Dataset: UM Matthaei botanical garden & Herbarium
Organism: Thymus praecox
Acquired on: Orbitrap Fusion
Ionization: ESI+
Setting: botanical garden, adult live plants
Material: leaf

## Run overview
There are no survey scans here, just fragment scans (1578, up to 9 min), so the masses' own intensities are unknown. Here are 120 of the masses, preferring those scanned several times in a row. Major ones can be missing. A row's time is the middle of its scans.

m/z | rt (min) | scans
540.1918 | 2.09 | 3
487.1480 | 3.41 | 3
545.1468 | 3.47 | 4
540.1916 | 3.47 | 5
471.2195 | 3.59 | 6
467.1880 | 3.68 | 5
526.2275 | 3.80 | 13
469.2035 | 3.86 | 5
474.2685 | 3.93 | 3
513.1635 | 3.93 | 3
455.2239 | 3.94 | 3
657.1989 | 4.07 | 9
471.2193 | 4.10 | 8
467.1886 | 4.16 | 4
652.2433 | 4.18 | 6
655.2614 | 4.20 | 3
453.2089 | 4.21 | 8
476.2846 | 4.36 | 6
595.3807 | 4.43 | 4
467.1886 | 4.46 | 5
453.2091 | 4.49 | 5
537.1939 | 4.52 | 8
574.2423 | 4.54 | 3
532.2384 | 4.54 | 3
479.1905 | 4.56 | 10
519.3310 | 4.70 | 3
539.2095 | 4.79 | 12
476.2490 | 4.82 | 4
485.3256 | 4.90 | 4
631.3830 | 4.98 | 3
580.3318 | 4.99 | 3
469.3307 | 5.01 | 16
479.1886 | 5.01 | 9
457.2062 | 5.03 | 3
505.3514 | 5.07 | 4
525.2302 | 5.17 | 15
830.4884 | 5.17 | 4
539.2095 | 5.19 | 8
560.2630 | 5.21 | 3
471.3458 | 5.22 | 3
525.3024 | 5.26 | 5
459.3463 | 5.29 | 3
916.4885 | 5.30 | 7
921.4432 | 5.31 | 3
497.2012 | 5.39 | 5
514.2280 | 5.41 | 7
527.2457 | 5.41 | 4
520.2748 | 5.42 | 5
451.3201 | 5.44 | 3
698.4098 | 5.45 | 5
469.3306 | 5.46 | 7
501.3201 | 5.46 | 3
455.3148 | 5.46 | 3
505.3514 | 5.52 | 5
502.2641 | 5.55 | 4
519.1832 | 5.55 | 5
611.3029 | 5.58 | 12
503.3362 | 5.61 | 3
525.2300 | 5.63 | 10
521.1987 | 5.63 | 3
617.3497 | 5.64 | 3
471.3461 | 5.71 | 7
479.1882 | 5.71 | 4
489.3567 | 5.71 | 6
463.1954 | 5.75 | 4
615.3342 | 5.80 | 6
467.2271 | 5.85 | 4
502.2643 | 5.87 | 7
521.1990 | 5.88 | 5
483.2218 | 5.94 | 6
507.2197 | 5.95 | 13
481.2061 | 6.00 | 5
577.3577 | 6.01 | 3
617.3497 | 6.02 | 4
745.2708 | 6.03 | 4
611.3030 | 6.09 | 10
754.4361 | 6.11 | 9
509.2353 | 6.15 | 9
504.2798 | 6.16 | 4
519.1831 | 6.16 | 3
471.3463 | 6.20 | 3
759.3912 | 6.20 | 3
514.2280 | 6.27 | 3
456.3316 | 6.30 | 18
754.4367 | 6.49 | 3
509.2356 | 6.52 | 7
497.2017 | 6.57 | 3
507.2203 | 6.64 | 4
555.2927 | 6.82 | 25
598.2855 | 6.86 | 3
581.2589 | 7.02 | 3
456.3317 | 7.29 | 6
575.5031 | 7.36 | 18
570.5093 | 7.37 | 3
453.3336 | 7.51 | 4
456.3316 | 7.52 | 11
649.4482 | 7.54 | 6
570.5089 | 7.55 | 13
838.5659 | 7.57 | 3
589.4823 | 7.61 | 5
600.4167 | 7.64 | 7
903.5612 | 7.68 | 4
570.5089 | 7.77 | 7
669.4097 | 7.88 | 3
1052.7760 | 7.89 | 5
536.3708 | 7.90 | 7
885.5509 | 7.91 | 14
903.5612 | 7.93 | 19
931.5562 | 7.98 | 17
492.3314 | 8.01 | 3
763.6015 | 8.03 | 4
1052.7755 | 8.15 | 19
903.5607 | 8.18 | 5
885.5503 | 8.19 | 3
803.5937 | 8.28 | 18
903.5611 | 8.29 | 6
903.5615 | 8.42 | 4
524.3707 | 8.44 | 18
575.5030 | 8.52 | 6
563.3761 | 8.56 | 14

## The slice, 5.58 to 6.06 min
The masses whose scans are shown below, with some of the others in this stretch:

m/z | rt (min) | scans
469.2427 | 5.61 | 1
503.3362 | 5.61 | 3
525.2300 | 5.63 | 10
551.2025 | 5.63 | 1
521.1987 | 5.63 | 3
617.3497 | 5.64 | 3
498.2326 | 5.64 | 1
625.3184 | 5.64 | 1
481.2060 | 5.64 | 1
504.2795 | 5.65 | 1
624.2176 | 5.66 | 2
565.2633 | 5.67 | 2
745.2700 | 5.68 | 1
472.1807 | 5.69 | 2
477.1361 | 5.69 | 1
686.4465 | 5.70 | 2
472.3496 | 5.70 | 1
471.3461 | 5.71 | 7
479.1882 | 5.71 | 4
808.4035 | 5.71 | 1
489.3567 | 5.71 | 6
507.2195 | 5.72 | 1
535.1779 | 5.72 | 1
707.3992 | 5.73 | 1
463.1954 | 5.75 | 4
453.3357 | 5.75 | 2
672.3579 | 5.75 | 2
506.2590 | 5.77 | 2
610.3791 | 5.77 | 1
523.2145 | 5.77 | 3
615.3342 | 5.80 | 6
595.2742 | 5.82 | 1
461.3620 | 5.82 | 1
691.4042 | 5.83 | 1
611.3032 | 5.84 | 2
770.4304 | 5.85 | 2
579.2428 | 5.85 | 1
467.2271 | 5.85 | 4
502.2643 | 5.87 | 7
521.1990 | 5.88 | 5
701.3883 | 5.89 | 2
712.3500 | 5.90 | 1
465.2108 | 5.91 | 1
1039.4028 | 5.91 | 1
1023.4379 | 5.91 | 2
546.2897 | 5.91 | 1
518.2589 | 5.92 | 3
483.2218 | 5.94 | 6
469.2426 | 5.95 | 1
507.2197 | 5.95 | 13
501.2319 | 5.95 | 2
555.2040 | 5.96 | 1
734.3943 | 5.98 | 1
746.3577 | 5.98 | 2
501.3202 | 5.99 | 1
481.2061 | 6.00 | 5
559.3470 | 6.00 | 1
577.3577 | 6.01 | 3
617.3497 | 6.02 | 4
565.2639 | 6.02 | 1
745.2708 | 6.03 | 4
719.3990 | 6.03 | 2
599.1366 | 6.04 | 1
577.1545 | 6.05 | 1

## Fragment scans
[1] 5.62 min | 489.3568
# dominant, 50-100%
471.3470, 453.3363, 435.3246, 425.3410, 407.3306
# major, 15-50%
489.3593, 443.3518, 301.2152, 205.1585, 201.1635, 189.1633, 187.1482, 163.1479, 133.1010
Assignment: Composition C30H49O5+; not identified further.
Peak formulas, by exact mass:
489.3593 = precursor
471.3470 = C30H47O4+ loss of H2O
453.3363 = C30H45O3+ loss of 2 H2O
443.3518 = C29H47O3+ loss of CH2O2
425.3410 = C29H45O2+ loss of CH2O2 + H2O
407.3306 = C29H43O+
205.1585 = C14H21O+
201.1635 = C15H21+
187.1482 = C14H19+
163.1479 = C12H19+
133.1010 = C10H13+

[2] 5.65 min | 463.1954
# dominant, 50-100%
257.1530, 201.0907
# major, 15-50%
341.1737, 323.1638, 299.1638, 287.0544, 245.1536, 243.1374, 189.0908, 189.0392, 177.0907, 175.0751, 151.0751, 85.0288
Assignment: Ion formula probably C24H31O9+.
Peak formulas, by exact mass:
323.1638 = C21H23O3+
299.1638 = C19H23O3+
245.1536 = C16H21O2+
201.0907 = C13H13O2+
189.0908 = C12H13O2+
189.0392 = C7H9O6+
177.0907 = C11H13O2+
175.0751 = C11H11O2+
151.0751 = C9H11O2+
85.0288 = C4H5O2+

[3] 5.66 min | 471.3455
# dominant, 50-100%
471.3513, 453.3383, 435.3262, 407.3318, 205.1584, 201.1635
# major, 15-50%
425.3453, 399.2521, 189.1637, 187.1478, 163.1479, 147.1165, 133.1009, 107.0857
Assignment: Level 3: C30H46O4 | [M+H]+ | C=C(C)C1CCC2(C(=O)O)CCC3(C)C(CCC4C5(C)CCC(=O)C(C)(C)C5C(O)CC43C)C12 or isomer.
Peak formulas, by exact mass:
471.3513 = precursor
453.3383 = C30H45O3+ loss of H2O
435.3262 = C30H43O2+ loss of 2 H2O
407.3318 = C29H43O+ loss of CH2O2 + H2O
205.1584 = C14H21O+
201.1635 = C15H21+
189.1637 = C14H21+
187.1478 = C14H19+
163.1479 = C12H19+
147.1165 = C11H15+
133.1009 = C10H13+
107.0857 = C8H11+

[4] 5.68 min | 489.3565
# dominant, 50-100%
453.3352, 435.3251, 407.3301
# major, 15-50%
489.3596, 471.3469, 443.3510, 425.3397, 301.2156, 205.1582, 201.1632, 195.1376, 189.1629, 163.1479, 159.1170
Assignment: Composition C30H49O5+; not identified further. Likely class: Prenol lipids.
Peak formulas, by exact mass:
489.3596 = precursor
471.3469 = C30H47O4+ loss of H2O
435.3251 = C30H43O2+ loss of 3 H2O
195.1376 = C12H19O2+
163.1479 = C12H19+
159.1170 = C12H15+

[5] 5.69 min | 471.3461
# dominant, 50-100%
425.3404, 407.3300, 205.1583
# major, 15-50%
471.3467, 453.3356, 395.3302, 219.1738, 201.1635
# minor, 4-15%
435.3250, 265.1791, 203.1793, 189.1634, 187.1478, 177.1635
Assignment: Composition C30H47O4+; not identified further. Likely class: Prenol lipids.
Peak formulas, by exact mass:
471.3467 = precursor
453.3356 = C30H45O3+ loss of H2O
205.1583 = C14H21O+
203.1793 = C15H23+
201.1635 = C15H21+
189.1634 = C14H21+
187.1478 = C14H19+
177.1635 = C13H21+

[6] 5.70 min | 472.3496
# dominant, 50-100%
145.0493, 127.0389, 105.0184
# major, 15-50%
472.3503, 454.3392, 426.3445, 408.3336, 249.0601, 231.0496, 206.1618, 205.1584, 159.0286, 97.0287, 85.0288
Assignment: Losses from the precursor: CH2O2 to 426.3445. Small ions: 105.0184 C3H5O4+, 97.0287 C5H5O2+, 85.0288 C4H5O2+.

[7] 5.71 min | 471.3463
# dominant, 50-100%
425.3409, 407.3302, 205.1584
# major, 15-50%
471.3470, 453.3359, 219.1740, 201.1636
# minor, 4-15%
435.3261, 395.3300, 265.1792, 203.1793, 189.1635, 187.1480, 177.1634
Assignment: Composition C30H47O4+; not identified further. Likely class: Prenol lipids.
Peak formulas, by exact mass:
471.3470 = precursor
453.3359 = C30H45O3+ loss of H2O
435.3261 = C30H43O2+ loss of 2 H2O
425.3409 = C29H45O2+ loss of CH2O2
407.3302 = C29H43O+ loss of CH2O2 + H2O
219.1740 = C15H23O+
205.1584 = C14H21O+
203.1793 = C15H23+
201.1636 = C15H21+
189.1635 = C14H21+
187.1480 = C14H19+
177.1634 = C13H21+

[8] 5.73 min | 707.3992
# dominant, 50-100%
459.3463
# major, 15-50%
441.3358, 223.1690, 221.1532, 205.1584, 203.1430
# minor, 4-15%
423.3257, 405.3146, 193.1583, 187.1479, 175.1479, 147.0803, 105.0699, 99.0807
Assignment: Ion formula probably C38H59O12+.
Peak formulas, by exact mass:
459.3463 = C29H47O4+
441.3358 = C29H45O3+
423.3257 = C29H43O2+
405.3146 = C29H41O+
223.1690 = C14H23O2+
205.1584 = C14H21O+
203.1430 = C14H19O+
193.1583 = C13H21O+
187.1479 = C14H19+
175.1479 = C13H19+
147.0803 = C10H11O+
105.0699 = C8H9+
99.0807 = C6H11O+

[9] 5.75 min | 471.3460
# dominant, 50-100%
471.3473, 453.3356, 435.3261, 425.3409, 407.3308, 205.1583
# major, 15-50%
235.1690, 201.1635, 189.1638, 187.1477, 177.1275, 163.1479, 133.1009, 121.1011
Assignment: Composition C30H47O4+; not identified further. Likely class: Prenol lipids.
Peak formulas, by exact mass:
471.3473 = precursor
453.3356 = C30H45O3+ loss of H2O
435.3261 = C30H43O2+ loss of 2 H2O
425.3409 = C29H45O2+ loss of CH2O2
407.3308 = C29H43O+ loss of CH2O2 + H2O
235.1690 = C15H23O2+
205.1583 = C14H21O+
201.1635 = C15H21+
189.1638 = C14H21+
187.1477 = C14H19+
177.1275 = C12H17O+
163.1479 = C12H19+
133.1009 = C10H13+
121.1011 = C9H13+

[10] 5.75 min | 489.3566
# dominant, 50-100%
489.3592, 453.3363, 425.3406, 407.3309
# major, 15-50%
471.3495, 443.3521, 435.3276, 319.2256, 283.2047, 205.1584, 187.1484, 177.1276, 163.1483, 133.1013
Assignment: Composition C30H49O5+; not identified further.
Peak formulas, by exact mass:
489.3592 = precursor
471.3495 = C30H47O4+ loss of H2O
453.3363 = C30H45O3+ loss of 2 H2O
443.3521 = C29H47O3+ loss of CH2O2
435.3276 = C30H43O2+ loss of 3 H2O
407.3309 = C29H43O+
205.1584 = C14H21O+
187.1484 = C14H19+
177.1276 = C12H17O+
163.1483 = C12H19+
133.1013 = C10H13+

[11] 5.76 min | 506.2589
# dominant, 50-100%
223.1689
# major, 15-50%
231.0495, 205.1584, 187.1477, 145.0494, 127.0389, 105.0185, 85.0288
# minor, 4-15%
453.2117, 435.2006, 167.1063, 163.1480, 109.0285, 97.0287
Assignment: Likely formula C23H36O11 ([M+NH4]+, ion C23H40NO11+).
Peak formulas, by exact mass:
453.2117 = C23H33O9+ loss of 2 H2O + NH3
223.1689 = C14H23O2+
205.1584 = C14H21O+
187.1477 = C14H19+
167.1063 = C10H15O2+
163.1480 = C12H19+
145.0494 = C6H9O4+
127.0389 = C6H7O3+
109.0285 = C6H5O2+
105.0185 = C3H5O4+
97.0287 = C5H5O2+
85.0288 = C4H5O2+

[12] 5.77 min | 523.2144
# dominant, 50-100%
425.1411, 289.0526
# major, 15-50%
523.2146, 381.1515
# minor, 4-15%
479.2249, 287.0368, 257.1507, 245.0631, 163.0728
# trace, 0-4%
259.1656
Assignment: Likely formula C24H36O11 ([M+Na]+, ion C24H36NaO11+).
Peak formulas, by exact mass:
523.2146 = precursor
479.2249 = C23H36NaO9+ loss of CO2
381.1515 = C17H26NaO8+
289.0526 = C9H14NaO9+
245.0631 = C8H14NaO7+
163.0728 = C8H12NaO2+

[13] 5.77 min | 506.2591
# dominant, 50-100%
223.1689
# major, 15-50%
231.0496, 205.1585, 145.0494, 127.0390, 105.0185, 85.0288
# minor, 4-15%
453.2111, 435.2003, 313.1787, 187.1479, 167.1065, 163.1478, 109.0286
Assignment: Likely formula C23H36O11 ([M+NH4]+, ion C23H40NO11+).
Peak formulas, by exact mass:
231.0496 = C9H11O7+
223.1689 = C14H23O2+
205.1585 = C14H21O+
187.1479 = C14H19+
167.1065 = C10H15O2+
163.1478 = C12H19+
145.0494 = C6H9O4+
127.0390 = C6H7O3+
109.0286 = C6H5O2+
105.0185 = C3H5O4+
85.0288 = C4H5O2+

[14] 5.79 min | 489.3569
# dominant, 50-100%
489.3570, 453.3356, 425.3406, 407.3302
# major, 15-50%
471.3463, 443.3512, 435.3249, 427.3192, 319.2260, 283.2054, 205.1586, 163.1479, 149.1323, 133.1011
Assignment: Composition C30H49O5+; not identified further. Likely class: Prenol lipids.
Peak formulas, by exact mass:
489.3570 = precursor
471.3463 = C30H47O4+ loss of H2O
407.3302 = C29H43O+
283.2054 = C20H27O+
205.1586 = C14H21O+
163.1479 = C12H19+
149.1323 = C11H17+
133.1011 = C10H13+

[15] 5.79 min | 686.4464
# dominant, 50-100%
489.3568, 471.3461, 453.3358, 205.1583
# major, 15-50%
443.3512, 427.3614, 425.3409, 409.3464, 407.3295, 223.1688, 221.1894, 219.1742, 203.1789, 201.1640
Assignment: Likely formula C36H60O11 ([M+NH4]+, ion C36H64NO11+).

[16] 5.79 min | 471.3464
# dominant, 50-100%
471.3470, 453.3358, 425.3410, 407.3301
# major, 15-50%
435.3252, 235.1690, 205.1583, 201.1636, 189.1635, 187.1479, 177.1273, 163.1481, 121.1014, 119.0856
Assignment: Composition C30H47O4+; not identified further.
Peak formulas, by exact mass:
471.3470 = precursor
453.3358 = C30H45O3+ loss of H2O
435.3252 = C30H43O2+ loss of 2 H2O
425.3410 = C29H45O2+ loss of CH2O2
235.1690 = C15H23O2+
205.1583 = C14H21O+
201.1636 = C15H21+
189.1635 = C14H21+
187.1479 = C14H19+
177.1273 = C12H17O+
163.1481 = C12H19+
121.1014 = C9H13+
119.0856 = C9H11+

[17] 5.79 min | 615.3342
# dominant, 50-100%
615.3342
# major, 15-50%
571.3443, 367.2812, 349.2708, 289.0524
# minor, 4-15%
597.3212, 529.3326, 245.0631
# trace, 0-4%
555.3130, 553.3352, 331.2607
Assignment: Likely formula C29H52O12 ([M+Na]+, ion C29H52NaO12+).

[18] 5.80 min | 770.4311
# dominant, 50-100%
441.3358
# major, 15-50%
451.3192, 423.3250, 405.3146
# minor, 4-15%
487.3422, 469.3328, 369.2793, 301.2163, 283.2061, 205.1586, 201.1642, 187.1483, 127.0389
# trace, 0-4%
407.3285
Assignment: Likely formula C39H60O14 ([M+NH4]+, ion C39H64NO14+). This scan alone may not settle the call.
Peak formulas, by exact mass:
487.3422 = C30H47O5+
469.3328 = C30H45O4+
441.3358 = C29H45O3+
405.3146 = C29H41O+
369.2793 = C25H37O2+
301.2163 = C20H29O2+
283.2061 = C20H27O+
205.1586 = C14H21O+
201.1642 = C15H21+
187.1483 = C14H19+
127.0389 = C6H7O3+

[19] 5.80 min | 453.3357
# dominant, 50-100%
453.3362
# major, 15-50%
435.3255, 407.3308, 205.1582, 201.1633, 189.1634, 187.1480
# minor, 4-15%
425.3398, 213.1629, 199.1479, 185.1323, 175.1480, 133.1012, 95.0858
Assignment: Elutes with scan 3, and the two masses fit one molecule, C30H46O4, as [M+H]+ there and [M+H-H2O]+ here. So this ion is probably C30H45O3+.
Peak formulas, by exact mass:
453.3362 = precursor
435.3255 = C30H43O2+ loss of H2O
407.3308 = C29H43O+ loss of CH2O2
205.1582 = C14H21O+
199.1479 = C15H19+
189.1634 = C14H21+
187.1480 = C14H19+
185.1323 = C14H17+
175.1480 = C13H19+
133.1012 = C10H13+
95.0858 = C7H11+

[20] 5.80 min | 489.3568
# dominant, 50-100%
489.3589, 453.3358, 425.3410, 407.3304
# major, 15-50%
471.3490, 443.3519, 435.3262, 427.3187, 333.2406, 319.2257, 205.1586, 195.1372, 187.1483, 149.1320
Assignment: Composition C30H49O5+; not identified further. Likely class: Prenol lipids.
Peak formulas, by exact mass:
489.3589 = precursor
471.3490 = C30H47O4+ loss of H2O
453.3358 = C30H45O3+ loss of 2 H2O
443.3519 = C29H47O3+ loss of CH2O2
435.3262 = C30H43O2+ loss of 3 H2O
425.3410 = C29H45O2+ loss of CH2O2 + H2O
407.3304 = C29H43O+
205.1586 = C14H21O+
187.1483 = C14H19+
149.1320 = C11H17+

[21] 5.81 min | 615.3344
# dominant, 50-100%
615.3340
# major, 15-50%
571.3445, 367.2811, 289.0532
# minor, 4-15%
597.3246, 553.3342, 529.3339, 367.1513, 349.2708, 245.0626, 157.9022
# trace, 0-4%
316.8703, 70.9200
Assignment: Likely formula C29H52O12 ([M+Na]+, ion C29H52NaO12+).
Peak formulas, by exact mass:
615.3340 = precursor
597.3246 = C29H50NaO11+ loss of H2O
571.3445 = C28H52NaO10+ loss of CO2
553.3342 = C28H50NaO9+ loss of CH2O3
349.2708 = C20H38NaO3+
289.0532 = C9H14NaO9+

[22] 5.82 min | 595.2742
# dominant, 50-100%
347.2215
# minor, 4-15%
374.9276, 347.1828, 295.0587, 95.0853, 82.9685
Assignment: Ion formula probably C30H43O12+. Another ion of the same compound would help confirm this.
Peak formulas, by exact mass:
347.2215 = C21H31O4+
95.0853 = C7H11+

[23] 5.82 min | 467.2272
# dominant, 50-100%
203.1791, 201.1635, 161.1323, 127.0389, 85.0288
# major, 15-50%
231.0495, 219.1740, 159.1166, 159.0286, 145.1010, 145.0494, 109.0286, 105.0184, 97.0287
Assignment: Composition C24H35O9+; not identified further. Likely class: Prenol lipids.
Peak formulas, by exact mass:
219.1740 = C15H23O+
203.1791 = C15H23+
201.1635 = C15H21+
161.1323 = C12H17+
159.1166 = C12H15+
159.0286 = C6H7O5+
145.1010 = C11H13+
145.0494 = C6H9O4+
127.0389 = C6H7O3+
109.0286 = C6H5O2+
105.0184 = C3H5O4+
97.0287 = C5H5O2+
85.0288 = C4H5O2+

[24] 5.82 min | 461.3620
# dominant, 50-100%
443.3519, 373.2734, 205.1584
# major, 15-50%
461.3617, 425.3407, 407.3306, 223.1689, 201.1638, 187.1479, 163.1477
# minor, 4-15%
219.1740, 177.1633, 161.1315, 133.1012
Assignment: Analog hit: Protopanaxatriol | CC(C)=CCCC(C)(O)C1CCC2(C)C1C(O)CC1C3(C)CCC(O)C(C)(C)C3C(O)CC12C | [M+H-H2O]+ | delta +1.9793 | +O -CH2. Ion formula C29H49O4+. The scaffold is a hypothesis.
Peak formulas, by exact mass:
461.3617 = precursor
443.3519 = C29H47O3+ loss of H2O
407.3306 = C29H43O+ loss of 3 H2O
223.1689 = C14H23O2+
219.1740 = C15H23O+
205.1584 = C14H21O+
201.1638 = C15H21+
187.1479 = C14H19+
177.1633 = C13H21+
163.1477 = C12H19+
133.1012 = C10H13+

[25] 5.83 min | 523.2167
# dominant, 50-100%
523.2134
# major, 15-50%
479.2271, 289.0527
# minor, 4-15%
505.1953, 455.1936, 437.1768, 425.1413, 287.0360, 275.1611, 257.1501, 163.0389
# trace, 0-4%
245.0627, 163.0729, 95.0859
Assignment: Likely formula C24H36O11 ([M+Na]+, ion C24H36NaO11+). This scan alone may not settle the call.
Peak formulas, by exact mass:
523.2134 = precursor
479.2271 = C23H36NaO9+ loss of CO2
455.1936 = C22H31O10+ loss of C2H5NaO
425.1413 = C18H26NaO10+ loss of C6H10O
289.0527 = C9H14NaO9+
163.0729 = C8H12NaO2+
163.0389 = C9H7O3+
95.0859 = C7H11+

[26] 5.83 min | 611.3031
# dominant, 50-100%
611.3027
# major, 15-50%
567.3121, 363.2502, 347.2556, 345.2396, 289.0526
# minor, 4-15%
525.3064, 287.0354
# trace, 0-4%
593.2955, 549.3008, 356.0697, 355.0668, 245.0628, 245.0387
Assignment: Likely formula C29H48O12 ([M+Na]+, ion C29H48NaO12+).
Peak formulas, by exact mass:
611.3027 = precursor
593.2955 = C29H46NaO11+ loss of H2O
363.2502 = C20H36NaO4+
347.2556 = C20H36NaO3+
345.2396 = C20H34NaO3+
289.0526 = C9H14NaO9+

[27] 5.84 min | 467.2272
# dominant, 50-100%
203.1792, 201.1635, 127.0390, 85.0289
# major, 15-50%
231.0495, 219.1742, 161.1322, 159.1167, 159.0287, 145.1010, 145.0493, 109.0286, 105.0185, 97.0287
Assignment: Composition C24H35O9+; not identified further.
Peak formulas, by exact mass:
231.0495 = C9H11O7+
219.1742 = C15H23O+
203.1792 = C15H23+
201.1635 = C15H21+
161.1322 = C12H17+
159.1167 = C12H15+
159.0287 = C6H7O5+
145.1010 = C11H13+
145.0493 = C6H9O4+
127.0390 = C6H7O3+
109.0286 = C6H5O2+
105.0185 = C3H5O4+
97.0287 = C5H5O2+
85.0289 = C4H5O2+

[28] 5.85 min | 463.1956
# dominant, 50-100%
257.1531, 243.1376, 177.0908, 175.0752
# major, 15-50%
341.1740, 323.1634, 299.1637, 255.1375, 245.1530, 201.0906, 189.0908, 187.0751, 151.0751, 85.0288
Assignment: Ion formula probably C24H31O9+.
Peak formulas, by exact mass:
299.1637 = C19H23O3+
201.0906 = C13H13O2+
189.0908 = C12H13O2+
187.0751 = C12H11O2+
177.0908 = C11H13O2+
175.0752 = C11H11O2+
151.0751 = C9H11O2+
85.0288 = C4H5O2+

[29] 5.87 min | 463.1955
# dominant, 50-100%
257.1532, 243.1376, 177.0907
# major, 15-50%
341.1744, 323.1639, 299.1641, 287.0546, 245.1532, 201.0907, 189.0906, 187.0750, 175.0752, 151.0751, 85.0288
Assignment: Ion formula probably C24H31O9+.
Peak formulas, by exact mass:
341.1744 = C21H25O4+
323.1639 = C21H23O3+
299.1641 = C19H23O3+
287.0546 = C15H11O6+
243.1376 = C16H19O2+
201.0907 = C13H13O2+
189.0906 = C12H13O2+
187.0750 = C12H11O2+
177.0907 = C11H13O2+
175.0752 = C11H11O2+
151.0751 = C9H11O2+
85.0288 = C4H5O2+

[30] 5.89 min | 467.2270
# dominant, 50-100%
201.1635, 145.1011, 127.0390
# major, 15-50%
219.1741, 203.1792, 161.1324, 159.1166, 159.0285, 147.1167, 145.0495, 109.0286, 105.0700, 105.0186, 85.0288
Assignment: Composition C24H35O9+; not identified further. Likely class: Prenol lipids.
Peak formulas, by exact mass:
219.1741 = C15H23O+
203.1792 = C15H23+
201.1635 = C15H21+
161.1324 = C12H17+
159.1166 = C12H15+
159.0285 = C6H7O5+
147.1167 = C11H15+
145.1011 = C11H13+
145.0495 = C6H9O4+
127.0390 = C6H7O3+
109.0286 = C6H5O2+
105.0700 = C8H9+
105.0186 = C3H5O4+
85.0288 = C4H5O2+

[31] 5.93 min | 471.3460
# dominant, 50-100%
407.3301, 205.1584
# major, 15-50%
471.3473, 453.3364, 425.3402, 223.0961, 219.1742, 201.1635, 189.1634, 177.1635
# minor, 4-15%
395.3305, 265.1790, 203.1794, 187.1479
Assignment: Composition C30H47O4+; not identified further. Likely class: Prenol lipids.
Peak formulas, by exact mass:
471.3473 = precursor
453.3364 = C30H45O3+ loss of H2O
395.3305 = C28H43O+ loss of C2H4O3
223.0961 = C12H15O4+
219.1742 = C15H23O+
205.1584 = C14H21O+
203.1794 = C15H23+
201.1635 = C15H21+
189.1634 = C14H21+
187.1479 = C14H19+
177.1635 = C13H21+

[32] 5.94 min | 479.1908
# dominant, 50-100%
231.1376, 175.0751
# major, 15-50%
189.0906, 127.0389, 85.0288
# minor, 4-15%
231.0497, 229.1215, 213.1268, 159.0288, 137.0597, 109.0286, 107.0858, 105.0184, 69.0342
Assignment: Composition C24H31O10+; not identified further.
Peak formulas, by exact mass:
231.1376 = C15H19O2+
231.0497 = C9H11O7+
189.0906 = C12H13O2+
175.0751 = C11H11O2+
159.0288 = C6H7O5+
137.0597 = C8H9O2+
127.0389 = C6H7O3+
109.0286 = C6H5O2+
107.0858 = C8H11+
105.0184 = C3H5O4+
85.0288 = C4H5O2+
69.0342 = C4H5O+

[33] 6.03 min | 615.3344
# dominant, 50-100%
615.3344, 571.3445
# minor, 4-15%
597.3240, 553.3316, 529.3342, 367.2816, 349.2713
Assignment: Likely formula C29H52O12 ([M+Na]+, ion C29H52NaO12+).
Peak formulas, by exact mass:
615.3344 = precursor
597.3240 = C29H50NaO11+ loss of H2O
571.3445 = C28H52NaO10+ loss of CO2
529.3342 = C26H50NaO9+ loss of C3H2O3
367.2816 = C20H40NaO4+
349.2713 = C20H38NaO3+

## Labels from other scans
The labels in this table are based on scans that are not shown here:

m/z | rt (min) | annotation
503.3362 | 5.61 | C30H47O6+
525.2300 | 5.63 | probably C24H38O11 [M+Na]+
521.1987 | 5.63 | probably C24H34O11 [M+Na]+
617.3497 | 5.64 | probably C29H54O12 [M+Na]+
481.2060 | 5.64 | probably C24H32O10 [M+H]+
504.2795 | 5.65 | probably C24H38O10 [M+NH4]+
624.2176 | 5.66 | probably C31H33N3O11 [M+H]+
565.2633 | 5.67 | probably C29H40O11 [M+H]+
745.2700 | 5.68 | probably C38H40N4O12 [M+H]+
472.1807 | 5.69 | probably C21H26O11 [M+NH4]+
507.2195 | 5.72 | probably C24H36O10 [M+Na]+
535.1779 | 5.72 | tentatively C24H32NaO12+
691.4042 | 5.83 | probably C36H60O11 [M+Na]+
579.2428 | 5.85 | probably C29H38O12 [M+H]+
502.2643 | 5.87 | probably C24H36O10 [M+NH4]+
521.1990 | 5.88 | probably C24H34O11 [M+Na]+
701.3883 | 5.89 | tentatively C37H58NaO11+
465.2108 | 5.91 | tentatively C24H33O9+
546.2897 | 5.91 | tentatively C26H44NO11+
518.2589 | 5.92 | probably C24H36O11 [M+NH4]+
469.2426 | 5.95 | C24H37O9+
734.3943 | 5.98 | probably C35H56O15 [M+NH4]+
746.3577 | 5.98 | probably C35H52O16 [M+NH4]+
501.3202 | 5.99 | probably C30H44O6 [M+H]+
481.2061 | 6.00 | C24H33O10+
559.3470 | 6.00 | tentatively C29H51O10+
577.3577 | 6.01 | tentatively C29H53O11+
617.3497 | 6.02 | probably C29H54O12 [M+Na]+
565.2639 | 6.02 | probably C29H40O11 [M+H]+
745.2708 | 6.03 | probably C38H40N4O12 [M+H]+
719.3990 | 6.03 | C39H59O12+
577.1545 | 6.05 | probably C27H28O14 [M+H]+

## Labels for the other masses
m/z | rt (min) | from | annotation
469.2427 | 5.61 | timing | probably [M+H-H2O]+ of the molecule that gives 504.2795 (C24H38O10)
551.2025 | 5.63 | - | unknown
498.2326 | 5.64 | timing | probably [M+NH4]+ of the molecule that gives 481.2060 (C24H32O10)
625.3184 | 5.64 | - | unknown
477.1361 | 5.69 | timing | probably [M+Na]+ of the molecule that gives 472.1807 (C21H26O11)
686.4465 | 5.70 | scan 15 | probably C36H60O11 [M+NH4]+
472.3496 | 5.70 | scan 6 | unknown
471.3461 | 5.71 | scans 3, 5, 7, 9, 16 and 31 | tentatively C=C(C)C1CCC2(C(=O)O)CCC3(C)C(CCC4C5(C)CCC(=O)C(C)(C)C5C(O)CC43C)C12 or an isomer, C30H46O4 [M+H]+
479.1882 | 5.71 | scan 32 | C24H31O10+
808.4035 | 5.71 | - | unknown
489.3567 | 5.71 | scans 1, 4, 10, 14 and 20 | C30H49O5+
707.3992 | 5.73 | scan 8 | tentatively C38H59O12+
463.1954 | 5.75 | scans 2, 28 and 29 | tentatively C24H31O9+
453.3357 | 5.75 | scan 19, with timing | probably [M+H-H2O]+ of the molecule that gives 471.3461 (C30H46O4)
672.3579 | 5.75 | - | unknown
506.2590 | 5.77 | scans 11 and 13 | probably C23H36O11 [M+NH4]+
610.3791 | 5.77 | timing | probably [M+NH4]+ of the molecule that gives 615.3342 (C29H52O12)
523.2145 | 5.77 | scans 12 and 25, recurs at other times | probably C24H36O11 [M+Na]+ (perhaps background, or a peak's tail)
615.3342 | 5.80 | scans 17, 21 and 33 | probably C29H52O12 [M+Na]+
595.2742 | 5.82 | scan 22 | tentatively C30H43O12+
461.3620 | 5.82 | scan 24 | C29H49O4+
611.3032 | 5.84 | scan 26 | probably C29H48O12 [M+Na]+
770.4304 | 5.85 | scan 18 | probably C39H60O14 [M+NH4]+
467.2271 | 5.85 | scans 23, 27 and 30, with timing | probably [M+H-H2O]+ of the molecule that gives 502.2643 (C24H36O10)
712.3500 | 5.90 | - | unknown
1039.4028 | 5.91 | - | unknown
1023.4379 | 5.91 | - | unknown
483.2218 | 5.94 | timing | probably [M+H-H2O]+ of the molecule that gives 518.2589 (C24H36O11)
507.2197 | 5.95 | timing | probably [M+Na]+ of the molecule that gives 502.2643 (C24H36O10)
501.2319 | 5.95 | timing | probably [M+H]+ of the molecule that gives 518.2589 (C24H36O11)
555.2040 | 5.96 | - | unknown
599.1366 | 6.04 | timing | probably [M+Na]+ of the molecule that gives 577.1545 (C27H28O14)

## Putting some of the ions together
- At 5.64 min, 2 masses probably come from one molecule, C24H32O10: 481.2060 [M+H]+ and 498.2326 [M+NH4]+.
- At 5.65 min, 2 masses probably come from one molecule, C24H38O10: 504.2795 [M+NH4]+ and 469.2427 [M+H-H2O]+.
- At 5.69 min, 2 masses probably come from one molecule, C21H26O11: 472.1807 [M+NH4]+ and 477.1361 [M+Na]+.
- At 5.71 min, 2 masses probably come from one molecule, tentatively C=C(C)C1CCC2(C(=O)O)CCC3(C)C(CCC4C5(C)CCC(=O)C(C)(C)C5C(O)CC43C)C12 or an isomer (C30H46O4): 471.3461 [M+H]+ and 453.3357 [M+H-H2O]+.
- At 5.80 min, 2 masses probably come from one molecule, C29H52O12: 615.3342 [M+Na]+ and 610.3791 [M+NH4]+.
- At 5.87 min, 3 masses probably come from one molecule, C24H36O10: 502.2643 [M+NH4]+, 507.2197 [M+Na]+ and 467.2271 [M+H-H2O]+.
- At 5.92 min, 3 masses probably come from one molecule, C24H36O11: 518.2589 [M+NH4]+, 501.2319 [M+H]+ and 483.2218 [M+H-H2O]+.
- At 6.05 min, 2 masses probably come from one molecule, C27H28O14: 577.1545 [M+H]+ and 599.1366 [M+Na]+.